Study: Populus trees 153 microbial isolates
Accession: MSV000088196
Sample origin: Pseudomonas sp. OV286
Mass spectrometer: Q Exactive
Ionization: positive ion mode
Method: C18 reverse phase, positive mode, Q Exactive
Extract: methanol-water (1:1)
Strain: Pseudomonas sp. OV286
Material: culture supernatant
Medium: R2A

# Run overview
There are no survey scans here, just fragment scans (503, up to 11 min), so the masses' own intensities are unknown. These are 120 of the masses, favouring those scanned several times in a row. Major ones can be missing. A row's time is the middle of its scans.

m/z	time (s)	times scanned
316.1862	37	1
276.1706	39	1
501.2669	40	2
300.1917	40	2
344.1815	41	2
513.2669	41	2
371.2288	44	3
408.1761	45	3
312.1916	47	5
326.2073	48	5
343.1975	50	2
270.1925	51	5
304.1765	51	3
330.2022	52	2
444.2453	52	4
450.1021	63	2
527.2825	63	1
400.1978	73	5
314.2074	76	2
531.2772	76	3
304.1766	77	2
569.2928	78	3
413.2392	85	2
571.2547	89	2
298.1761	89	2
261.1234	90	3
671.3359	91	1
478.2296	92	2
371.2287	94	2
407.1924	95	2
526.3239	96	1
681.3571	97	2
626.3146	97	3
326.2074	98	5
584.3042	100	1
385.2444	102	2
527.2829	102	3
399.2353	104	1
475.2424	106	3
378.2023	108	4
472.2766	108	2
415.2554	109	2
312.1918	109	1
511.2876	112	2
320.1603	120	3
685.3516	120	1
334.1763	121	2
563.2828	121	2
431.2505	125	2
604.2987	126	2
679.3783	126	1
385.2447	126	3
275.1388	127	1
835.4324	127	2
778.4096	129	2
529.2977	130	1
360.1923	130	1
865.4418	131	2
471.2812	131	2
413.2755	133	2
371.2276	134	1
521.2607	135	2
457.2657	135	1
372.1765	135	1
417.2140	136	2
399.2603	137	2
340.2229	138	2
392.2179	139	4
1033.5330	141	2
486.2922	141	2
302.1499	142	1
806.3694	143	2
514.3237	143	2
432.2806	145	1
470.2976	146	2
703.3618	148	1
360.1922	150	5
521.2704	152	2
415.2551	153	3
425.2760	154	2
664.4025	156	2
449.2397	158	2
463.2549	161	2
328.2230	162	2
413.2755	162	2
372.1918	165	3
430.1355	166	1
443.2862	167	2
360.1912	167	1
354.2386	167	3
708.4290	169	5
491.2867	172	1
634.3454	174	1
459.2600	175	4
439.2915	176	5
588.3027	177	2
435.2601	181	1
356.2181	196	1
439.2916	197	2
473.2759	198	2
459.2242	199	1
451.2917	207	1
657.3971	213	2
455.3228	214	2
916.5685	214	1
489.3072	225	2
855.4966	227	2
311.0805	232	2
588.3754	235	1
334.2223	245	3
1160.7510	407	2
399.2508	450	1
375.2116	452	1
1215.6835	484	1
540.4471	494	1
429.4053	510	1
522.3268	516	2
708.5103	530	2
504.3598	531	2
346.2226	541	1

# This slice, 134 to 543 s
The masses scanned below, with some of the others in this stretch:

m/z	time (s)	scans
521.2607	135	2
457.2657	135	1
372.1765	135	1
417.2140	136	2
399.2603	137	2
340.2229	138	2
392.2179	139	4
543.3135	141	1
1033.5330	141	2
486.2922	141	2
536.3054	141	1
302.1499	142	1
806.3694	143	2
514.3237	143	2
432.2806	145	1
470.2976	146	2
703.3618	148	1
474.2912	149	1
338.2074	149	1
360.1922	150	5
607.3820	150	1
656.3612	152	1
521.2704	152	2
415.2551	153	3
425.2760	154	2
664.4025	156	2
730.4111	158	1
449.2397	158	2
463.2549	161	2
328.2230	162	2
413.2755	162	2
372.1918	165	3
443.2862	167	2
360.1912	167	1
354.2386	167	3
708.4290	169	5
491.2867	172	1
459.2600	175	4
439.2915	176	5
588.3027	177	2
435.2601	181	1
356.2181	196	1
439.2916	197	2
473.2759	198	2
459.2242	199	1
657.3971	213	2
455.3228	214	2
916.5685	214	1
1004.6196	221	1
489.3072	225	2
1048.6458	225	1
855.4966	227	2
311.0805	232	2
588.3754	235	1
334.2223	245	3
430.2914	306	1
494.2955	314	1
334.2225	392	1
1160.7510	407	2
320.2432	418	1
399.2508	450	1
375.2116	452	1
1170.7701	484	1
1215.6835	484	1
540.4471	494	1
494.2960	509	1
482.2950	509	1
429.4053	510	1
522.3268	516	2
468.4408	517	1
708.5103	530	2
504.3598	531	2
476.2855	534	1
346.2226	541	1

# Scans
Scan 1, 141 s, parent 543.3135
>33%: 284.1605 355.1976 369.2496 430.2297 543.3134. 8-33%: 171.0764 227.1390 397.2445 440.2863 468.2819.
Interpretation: C24H43N6O8+; most likely C24H42N6O8 as [M+H]+. No structure assigned.
Peak formulas, by exact mass:
- m/z 171.0764 C7H11N2O3+
- m/z 227.1390 C11H19N2O3+
- m/z 284.1605 C13H22N3O4+
- m/z 355.1976 C16H27N4O5+
- m/z 397.2445 C19H33N4O5+
- m/z 430.2297 C18H32N5O7+
- m/z 440.2863 C21H38N5O5+
- m/z 468.2819 C22H38N5O6+
- m/z 543.3134 precursor

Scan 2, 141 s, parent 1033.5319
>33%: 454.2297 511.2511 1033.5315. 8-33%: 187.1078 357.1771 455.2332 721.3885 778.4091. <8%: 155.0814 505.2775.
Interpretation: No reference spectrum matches. Formula: undetermined. Small ions: 155.0814 C7H11N2O2+.

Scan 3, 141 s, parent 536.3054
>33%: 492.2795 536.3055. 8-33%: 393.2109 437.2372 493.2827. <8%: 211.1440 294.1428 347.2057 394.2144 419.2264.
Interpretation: Best ion formula, uncertain: C24H43N5NaO7+.
Peak formulas, by exact mass:
- m/z 393.2109 C17H30N4NaO5+
- m/z 437.2372 C19H34N4NaO6+
- m/z 492.2795 C22H39N5NaO6+
- m/z 536.3055 precursor

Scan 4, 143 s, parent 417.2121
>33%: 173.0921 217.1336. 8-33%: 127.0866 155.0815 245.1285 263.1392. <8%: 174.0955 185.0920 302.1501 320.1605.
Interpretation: Tentatively O=C(O)CNC(=O)C1CCCN1C(=O)C(Cc1ccccc1)NC(=O)C1CCCN1 or a related isomer (C21H28N4O5, [M+H]+).
Peak formulas, by exact mass:
- m/z 127.0866 C6H11N2O+
- m/z 155.0815 C7H11N2O2+
- m/z 173.0921 C7H13N2O3+
- m/z 185.0920 C8H13N2O3+
- m/z 217.1336 C13H17N2O+
- m/z 245.1285 C14H17N2O2+
- m/z 263.1392 C14H19N2O3+
- m/z 302.1501 C16H20N3O3+
- m/z 320.1605 C16H22N3O4+

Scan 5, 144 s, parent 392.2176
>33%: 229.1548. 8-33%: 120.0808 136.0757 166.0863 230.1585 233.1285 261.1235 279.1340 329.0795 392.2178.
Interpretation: Tentatively Tyr-Pro-Ile, CCC(C)C(NC(=O)C1CCCN1C(=O)C(N)Cc1ccc(O)cc1)C(=O)O or a related isomer (C20H29N3O5, [M+H]+).
Peak formulas, by exact mass:
- m/z 120.0808 C8H10N+
- m/z 136.0757 C8H10NO+
- m/z 166.0863 C9H12NO2+
- m/z 229.1548 C11H21N2O3+
- m/z 233.1285 C13H17N2O2+
- m/z 261.1235 C14H17N2O3+
- m/z 279.1340 C14H19N2O4+
- m/z 392.2178 precursor

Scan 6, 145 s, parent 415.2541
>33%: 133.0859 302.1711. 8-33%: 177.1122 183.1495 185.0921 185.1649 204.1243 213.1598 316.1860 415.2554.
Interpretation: The ion is C18H39O10+. A better scan would help confirm this.

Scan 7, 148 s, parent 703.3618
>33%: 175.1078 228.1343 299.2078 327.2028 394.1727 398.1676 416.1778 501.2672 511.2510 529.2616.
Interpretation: Best ion formula, uncertain: C29H51N8O12+.
Peak formulas, by exact mass:
- m/z 175.1078 C7H15N2O3+
- m/z 228.1343 C10H18N3O3+
- m/z 299.2078 C14H27N4O3+
- m/z 529.2616 C22H37N6O9+

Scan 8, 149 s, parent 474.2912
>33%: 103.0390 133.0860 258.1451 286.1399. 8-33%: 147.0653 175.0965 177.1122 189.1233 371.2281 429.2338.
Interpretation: C21H40N5O7+; most likely C21H39N5O7 as [M+H]+. No structure assigned. A better scan would help confirm this.
Peak formulas, by exact mass:
- m/z 103.0390 C4H7O3+
- m/z 133.0860 C6H13O3+
- m/z 147.0653 C6H11O4+
- m/z 175.0965 C8H15O4+
- m/z 177.1122 C8H17O4+
- m/z 189.1233 C8H17N2O3+
- m/z 258.1451 C11H20N3O4+
- m/z 286.1399 C12H20N3O5+
- m/z 371.2281 C17H31N4O5+
- m/z 429.2338 C19H33N4O7+

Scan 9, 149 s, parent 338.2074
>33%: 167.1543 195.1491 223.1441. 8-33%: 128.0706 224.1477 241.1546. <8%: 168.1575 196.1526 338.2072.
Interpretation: C17H28N3O4+; most likely C17H27N3O4 as [M+H]+. No structure assigned. Likely class: Carboxylic acids and derivatives.
Peak formulas, by exact mass:
- m/z 128.0706 C6H10NO2+
- m/z 167.1543 C10H19N2+
- m/z 195.1491 C11H19N2O+
- m/z 223.1441 C12H19N2O2+
- m/z 241.1546 C12H21N2O3+
- m/z 338.2072 precursor

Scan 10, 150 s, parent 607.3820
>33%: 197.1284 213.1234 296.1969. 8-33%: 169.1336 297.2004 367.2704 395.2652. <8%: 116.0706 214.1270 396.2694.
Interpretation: Tentatively CC(C)C(NC(=O)C1CCCN1)C(=O)NC(C(=O)NC(C(=O)N1CCCC1C(=O)N1CCCC1C(=O)O)C(C)C)C(C)C or a related isomer (C30H50N6O7, [M+H]+). Likely class: Polypeptides.
Peak formulas, by exact mass:
- m/z 116.0706 C5H10NO2+
- m/z 169.1336 C9H17N2O+
- m/z 197.1284 C10H17N2O2+
- m/z 213.1234 C10H17N2O3+
- m/z 296.1969 C15H26N3O3+
- m/z 395.2652 C20H35N4O4+

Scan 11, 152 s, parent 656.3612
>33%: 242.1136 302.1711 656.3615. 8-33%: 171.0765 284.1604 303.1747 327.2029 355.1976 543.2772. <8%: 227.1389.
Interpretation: Best ion formula, uncertain: C28H54N3O14+. Another ion of the same compound would help confirm this.
Peak formulas, by exact mass:
- m/z 171.0765 C7H11N2O3+
- m/z 227.1389 C11H19N2O3+
- m/z 242.1136 C10H16N3O4+
- m/z 284.1604 C13H22N3O4+
- m/z 302.1711 C13H24N3O5+
- m/z 327.2029 C14H31O8+
- m/z 355.1976 C15H31O9+
- m/z 543.2772 C22H43N2O13+
- m/z 656.3615 precursor

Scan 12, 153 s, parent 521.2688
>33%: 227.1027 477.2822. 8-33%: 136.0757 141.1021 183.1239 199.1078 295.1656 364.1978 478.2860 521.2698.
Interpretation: Best ion formula, uncertain: C23H41N2O11+. A better scan would help confirm this.
Peak formulas, by exact mass:
- m/z 136.0757 C8H10NO+
- m/z 141.1021 C7H13N2O+
- m/z 199.1078 C9H15N2O3+
- m/z 227.1027 C10H15N2O4+
- m/z 295.1656 C15H23N2O4+
- m/z 364.1978 C16H30NO8+
- m/z 477.2822 C22H41N2O9+
- m/z 521.2698 precursor

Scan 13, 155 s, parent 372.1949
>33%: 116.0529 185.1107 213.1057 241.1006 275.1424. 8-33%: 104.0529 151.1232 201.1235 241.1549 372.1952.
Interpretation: C17H30N3O4S+; most likely C17H29N3O4S as [M+H]+. No structure assigned. A better scan would help confirm this.
Peak formulas, by exact mass:
- m/z 104.0529 C4H10NS+
- m/z 116.0529 C5H10NS+
- m/z 151.1232 C9H15N2+
- m/z 185.1107 C9H17N2S+
- m/z 201.1235 C9H17N2O3+
- m/z 213.1057 C10H17N2OS+
- m/z 241.1006 C11H17N2O2S+
- m/z 241.1549 C12H21N2O3+
- m/z 275.1424 C12H23N2O3S+
- m/z 372.1952 precursor

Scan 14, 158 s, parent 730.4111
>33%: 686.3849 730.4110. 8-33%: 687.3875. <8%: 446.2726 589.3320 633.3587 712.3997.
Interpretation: [M+Na]+ of C34H57N7O9; probably CC(C)C(NC(=O)C(NC(=O)C1CCCN1C(=O)C(N)C(C)O)C(C)C)C(=O)NC(C(=O)N1CCCC1C(=O)N1CCCC1C(=O)O)C(C)C or a near isomer. Likely class: Polypeptides. Another ion of the same compound would help confirm this.
Peak formulas, by exact mass:
- m/z 589.3320 C27H46N6NaO7+
- m/z 686.3849 C32H53N7NaO8+
- m/z 730.4110 precursor

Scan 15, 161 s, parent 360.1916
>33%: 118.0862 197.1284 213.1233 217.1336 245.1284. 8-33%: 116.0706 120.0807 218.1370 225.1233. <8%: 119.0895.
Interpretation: Tentatively Pro-Phe-Pro, O=C(NC(Cc1ccccc1)C(=O)N1CCCC1C(=O)O)C1CCCN1 or a related isomer (C19H25N3O4, [M+H]+). Likely class: Polypeptides.
Peak formulas, by exact mass:
- m/z 116.0706 C5H10NO2+
- m/z 118.0862 C5H12NO2+
- m/z 120.0807 C8H10N+
- m/z 197.1284 C10H17N2O2+
- m/z 213.1233 C10H17N2O3+
- m/z 217.1336 C13H17N2O+
- m/z 225.1233 C11H17N2O3+
- m/z 245.1284 C14H17N2O2+
Ranked candidates for C19H25N3O4 [M+H]+:
- Pro-Phe-Pro, O=C(NC(Cc1ccccc1)C(=O)N1CCCC1C(=O)O)C1CCCN1, p=28%
- Phe-Pro-Pro, NC(Cc1ccccc1)C(=O)N1CCCC1C(=O)N1CCCC1C(=O)O, p=22%
- none of these, p=50%

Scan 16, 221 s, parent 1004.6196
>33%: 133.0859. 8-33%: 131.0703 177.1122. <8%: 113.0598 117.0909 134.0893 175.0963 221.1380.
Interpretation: C44H94NO23+; most likely C44H90O23 as [M+NH4]+. No structure assigned.
Peak formulas, by exact mass:
- m/z 113.0598 C6H9O2+
- m/z 117.0909 C6H13O2+
- m/z 131.0703 C6H11O3+
- m/z 133.0859 C6H13O3+
- m/z 175.0963 C8H15O4+
- m/z 177.1122 C8H17O4+
Ranked candidates for C44H90O23 [M+NH4]+:
- OCCOCCOCCOCCOCCOCCOCCOCCOCCOCCOCCOCCOCCOCCOCCOCCOCCOCCOCCOCCOCCOCCO, p=46%
- none of these, p=54%

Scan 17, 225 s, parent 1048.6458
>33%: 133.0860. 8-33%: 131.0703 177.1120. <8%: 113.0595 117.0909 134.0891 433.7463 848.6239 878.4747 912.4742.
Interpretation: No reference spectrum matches. Formula: undetermined. Small ions: 133.0860 C6H13O3+, 131.0703 C6H11O3+.

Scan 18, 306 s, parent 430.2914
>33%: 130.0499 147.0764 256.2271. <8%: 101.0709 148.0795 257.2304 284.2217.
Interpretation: C21H40N3O6+; most likely C21H39N3O6 as [M+H]+. No structure assigned.
Peak formulas, by exact mass:
- m/z 130.0499 C5H8NO3+
- m/z 147.0764 C5H11N2O3+
- m/z 256.2271 C15H30NO2+
- m/z 284.2217 C16H30NO3+

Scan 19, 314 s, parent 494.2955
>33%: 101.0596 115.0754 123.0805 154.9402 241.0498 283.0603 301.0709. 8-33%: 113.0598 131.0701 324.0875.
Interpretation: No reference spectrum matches. Formula: undetermined. Small ions: 131.0701 C6H11O3+, 123.0805 C8H11O+, 115.0754 C6H11O2+, 113.0598 C6H9O2+, 101.0596 C5H9O2+.

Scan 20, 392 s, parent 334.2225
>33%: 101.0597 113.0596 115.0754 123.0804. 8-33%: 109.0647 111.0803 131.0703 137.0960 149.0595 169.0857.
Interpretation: C16H32NO6+; most likely C16H28O6 as [M+NH4]+. No structure assigned.
Peak formulas, by exact mass:
- m/z 101.0597 C5H9O2+
- m/z 109.0647 C7H9O+
- m/z 111.0803 C7H11O+
- m/z 113.0596 C6H9O2+
- m/z 115.0754 C6H11O2+
- m/z 123.0804 C8H11O+
- m/z 131.0703 C6H11O3+
- m/z 137.0960 C9H13O+
- m/z 149.0595 C9H9O2+
- m/z 169.0857 C9H13O3+

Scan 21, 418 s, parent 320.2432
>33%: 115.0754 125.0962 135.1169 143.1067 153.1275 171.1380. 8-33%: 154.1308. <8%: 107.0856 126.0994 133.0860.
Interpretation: C16H34NO5+; most likely C16H30O5 as [M+NH4]+. No structure assigned.
Peak formulas, by exact mass:
- m/z 107.0856 C8H11+
- m/z 115.0754 C6H11O2+
- m/z 125.0962 C8H13O+
- m/z 133.0860 C6H13O3+
- m/z 135.1169 C10H15+
- m/z 143.1067 C8H15O2+
- m/z 153.1275 C10H17O+
- m/z 171.1380 C10H19O2+
Ranked candidates for C16H30O5 [M+NH4]+:
- 3-(3-hydroxydecanoyloxy)hexanoic acid, CCCCCCCC(O)CC(=O)OC(CCC)CC(=O)O, p=18%
- 3-(3-hydroxyhexanoyloxy)decanoic acid, CCCCCCCC(CC(=O)O)OC(=O)CC(O)CCC, p=10%
- CC(CCCCCCCC(=O)O)OC1CCC(O)C(C)O1 (in silico), p=3%
- none of these, p=69%

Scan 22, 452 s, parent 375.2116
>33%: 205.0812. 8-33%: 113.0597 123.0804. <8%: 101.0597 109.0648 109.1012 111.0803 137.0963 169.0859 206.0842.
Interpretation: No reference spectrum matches. Formula: undetermined. Small ions: 137.0963 C9H13O+, 123.0804 C8H11O+, 113.0597 C6H9O2+, 111.0803 C7H11O+, 109.1012 C8H13+, 101.0597 C5H9O2+.

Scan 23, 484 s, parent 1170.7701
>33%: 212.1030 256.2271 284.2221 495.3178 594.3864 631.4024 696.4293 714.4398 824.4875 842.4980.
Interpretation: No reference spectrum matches. Formula: undetermined.

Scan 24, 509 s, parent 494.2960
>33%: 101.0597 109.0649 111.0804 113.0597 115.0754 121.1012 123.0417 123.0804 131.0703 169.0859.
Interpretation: The ion is C23H44NO10+.
Peak formulas, by exact mass:
- m/z 101.0597 C5H9O2+
- m/z 109.0649 C7H9O+
- m/z 111.0804 C7H11O+
- m/z 113.0597 C6H9O2+
- m/z 115.0754 C6H11O2+
- m/z 121.1012 C9H13+
- m/z 123.0804 C8H11O+
- m/z 131.0703 C6H11O3+
- m/z 169.0859 C9H13O3+

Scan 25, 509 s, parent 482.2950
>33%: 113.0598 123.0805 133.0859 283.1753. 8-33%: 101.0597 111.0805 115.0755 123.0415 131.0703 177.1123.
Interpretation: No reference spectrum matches. Formula: undetermined. Small ions: 133.0859 C6H13O3+, 131.0703 C6H11O3+, 123.0805 C8H11O+, 115.0755 C6H11O2+, 113.0598 C6H9O2+, 111.0805 C7H11O+, 101.0597 C5H9O2+.

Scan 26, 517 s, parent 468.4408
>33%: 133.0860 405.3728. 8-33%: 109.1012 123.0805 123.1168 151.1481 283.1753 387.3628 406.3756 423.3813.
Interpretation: The ion is C29H58NO3+.
Peak formulas, by exact mass:
- m/z 109.1012 C8H13+
- m/z 123.0805 C8H11O+
- m/z 123.1168 C9H15+
- m/z 151.1481 C11H19+
- m/z 387.3628 C27H47O+
- m/z 405.3728 C27H49O2+

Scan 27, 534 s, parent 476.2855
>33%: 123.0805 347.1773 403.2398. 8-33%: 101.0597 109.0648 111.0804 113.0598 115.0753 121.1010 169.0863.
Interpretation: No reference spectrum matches. Formula: undetermined. Small ions: 169.0863 C9H13O3+, 123.0805 C8H11O+, 121.1010 C9H13+, 115.0753 C6H11O2+, 113.0598 C6H9O2+, 111.0804 C7H11O+, 109.0648 C7H9O+, 101.0597 C5H9O2+.

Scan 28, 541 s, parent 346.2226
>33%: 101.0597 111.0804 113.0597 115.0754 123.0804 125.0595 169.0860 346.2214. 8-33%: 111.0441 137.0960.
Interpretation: Best ion formula, uncertain: C17H32NO6+. This spectrum alone may not be enough to confirm it.
Peak formulas, by exact mass:
- m/z 101.0597 C5H9O2+
- m/z 111.0441 C6H7O2+
- m/z 111.0804 C7H11O+
- m/z 113.0597 C6H9O2+
- m/z 115.0754 C6H11O2+
- m/z 123.0804 C8H11O+
- m/z 125.0595 C7H9O2+
- m/z 137.0960 C9H13O+
- m/z 169.0860 C9H13O3+
- m/z 346.2214 precursor

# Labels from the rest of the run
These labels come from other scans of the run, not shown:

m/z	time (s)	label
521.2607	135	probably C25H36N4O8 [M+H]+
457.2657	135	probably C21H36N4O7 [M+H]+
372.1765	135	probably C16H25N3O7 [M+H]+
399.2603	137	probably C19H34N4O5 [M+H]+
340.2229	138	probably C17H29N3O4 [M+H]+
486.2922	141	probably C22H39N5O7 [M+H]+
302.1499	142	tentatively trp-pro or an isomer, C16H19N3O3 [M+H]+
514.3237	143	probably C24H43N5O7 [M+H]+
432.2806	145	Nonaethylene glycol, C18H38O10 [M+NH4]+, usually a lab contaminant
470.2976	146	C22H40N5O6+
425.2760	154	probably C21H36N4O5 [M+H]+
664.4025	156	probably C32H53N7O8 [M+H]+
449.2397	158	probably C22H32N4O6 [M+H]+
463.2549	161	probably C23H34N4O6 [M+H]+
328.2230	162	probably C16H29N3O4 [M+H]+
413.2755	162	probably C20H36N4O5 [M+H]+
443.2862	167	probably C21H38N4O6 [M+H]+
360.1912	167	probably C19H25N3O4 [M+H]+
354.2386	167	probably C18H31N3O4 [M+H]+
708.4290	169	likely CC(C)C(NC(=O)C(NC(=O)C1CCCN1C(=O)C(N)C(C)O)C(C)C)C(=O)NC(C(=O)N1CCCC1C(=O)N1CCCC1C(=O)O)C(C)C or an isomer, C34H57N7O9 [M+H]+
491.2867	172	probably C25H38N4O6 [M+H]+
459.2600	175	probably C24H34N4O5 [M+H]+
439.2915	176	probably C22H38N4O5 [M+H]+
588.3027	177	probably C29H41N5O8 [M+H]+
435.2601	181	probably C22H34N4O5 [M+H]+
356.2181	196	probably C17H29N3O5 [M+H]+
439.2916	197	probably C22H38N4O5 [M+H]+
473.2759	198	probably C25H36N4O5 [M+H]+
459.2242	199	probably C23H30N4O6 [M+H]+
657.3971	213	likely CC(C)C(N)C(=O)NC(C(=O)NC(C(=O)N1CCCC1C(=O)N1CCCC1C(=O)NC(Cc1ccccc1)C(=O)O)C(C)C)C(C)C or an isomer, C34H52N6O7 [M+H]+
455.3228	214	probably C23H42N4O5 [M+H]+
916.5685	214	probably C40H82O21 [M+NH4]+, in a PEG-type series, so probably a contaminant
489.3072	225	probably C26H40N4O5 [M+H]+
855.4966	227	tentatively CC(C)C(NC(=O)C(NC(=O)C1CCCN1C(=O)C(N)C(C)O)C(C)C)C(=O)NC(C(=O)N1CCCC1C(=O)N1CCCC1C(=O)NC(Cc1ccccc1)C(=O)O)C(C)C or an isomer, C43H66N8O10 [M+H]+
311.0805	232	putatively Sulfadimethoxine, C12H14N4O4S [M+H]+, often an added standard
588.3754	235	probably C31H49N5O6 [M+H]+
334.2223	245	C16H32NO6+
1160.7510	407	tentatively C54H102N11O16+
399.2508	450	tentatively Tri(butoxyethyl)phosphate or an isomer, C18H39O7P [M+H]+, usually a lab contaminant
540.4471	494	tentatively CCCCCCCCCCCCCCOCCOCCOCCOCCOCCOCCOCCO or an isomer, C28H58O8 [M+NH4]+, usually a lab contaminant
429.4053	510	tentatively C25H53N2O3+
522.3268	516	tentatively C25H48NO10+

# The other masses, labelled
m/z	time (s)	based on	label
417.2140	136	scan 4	tentatively O=C(O)CNC(=O)C1CCCN1C(=O)C(Cc1ccccc1)NC(=O)C1CCCN1 or an isomer, C21H28N4O5 [M+H]+
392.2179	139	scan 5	tentatively Tyr-Pro-Ile or an isomer, C20H29N3O5 [M+H]+
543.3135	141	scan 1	probably C24H42N6O8 [M+H]+
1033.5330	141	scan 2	no label
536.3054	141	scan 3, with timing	probably [M+Na]+ of the molecule that gives 514.3237 (C24H43N5O7)
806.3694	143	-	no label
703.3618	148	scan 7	tentatively C29H51N8O12+
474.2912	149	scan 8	probably C21H39N5O7 [M+H]+
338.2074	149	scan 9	probably C17H27N3O4 [M+H]+
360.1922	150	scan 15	tentatively Pro-Phe-Pro or an isomer, C19H25N3O4 [M+H]+
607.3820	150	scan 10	tentatively CC(C)C(NC(=O)C1CCCN1)C(=O)NC(C(=O)NC(C(=O)N1CCCC1C(=O)N1CCCC1C(=O)O)C(C)C)C(C)C or an isomer, C30H50N6O7 [M+H]+
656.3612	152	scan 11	tentatively C28H54N3O14+
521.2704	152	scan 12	tentatively C23H41N2O11+
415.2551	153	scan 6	probably C18H39O10+
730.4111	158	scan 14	likely CC(C)C(NC(=O)C(NC(=O)C1CCCN1C(=O)C(N)C(C)O)C(C)C)C(=O)NC(C(=O)N1CCCC1C(=O)N1CCCC1C(=O)O)C(C)C or an isomer, C34H57N7O9 [M+Na]+
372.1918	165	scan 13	probably C17H29N3O4S [M+H]+
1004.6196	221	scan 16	probably C44H90O23 [M+NH4]+, in a PEG-type series, so probably a contaminant
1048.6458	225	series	likely a PEG-type polymer or detergent, one of a series with steps of C2H4O
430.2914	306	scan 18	probably C21H39N3O6 [M+H]+
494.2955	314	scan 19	no label
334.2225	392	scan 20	probably C16H28O6 [M+NH4]+
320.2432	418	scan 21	probably C16H30O5 [M+NH4]+
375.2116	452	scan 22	no label
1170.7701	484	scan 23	no label
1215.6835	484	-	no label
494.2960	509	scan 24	C23H44NO10+
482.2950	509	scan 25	no label
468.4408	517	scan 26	C29H58NO3+
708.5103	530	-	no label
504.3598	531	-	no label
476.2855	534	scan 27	no label
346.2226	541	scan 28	tentatively C17H32NO6+

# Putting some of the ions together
- At 143 s, 2 masses probably come from one molecule, C24H43N5O7: 514.3237 [M+H]+ and 536.3054 [M+Na]+.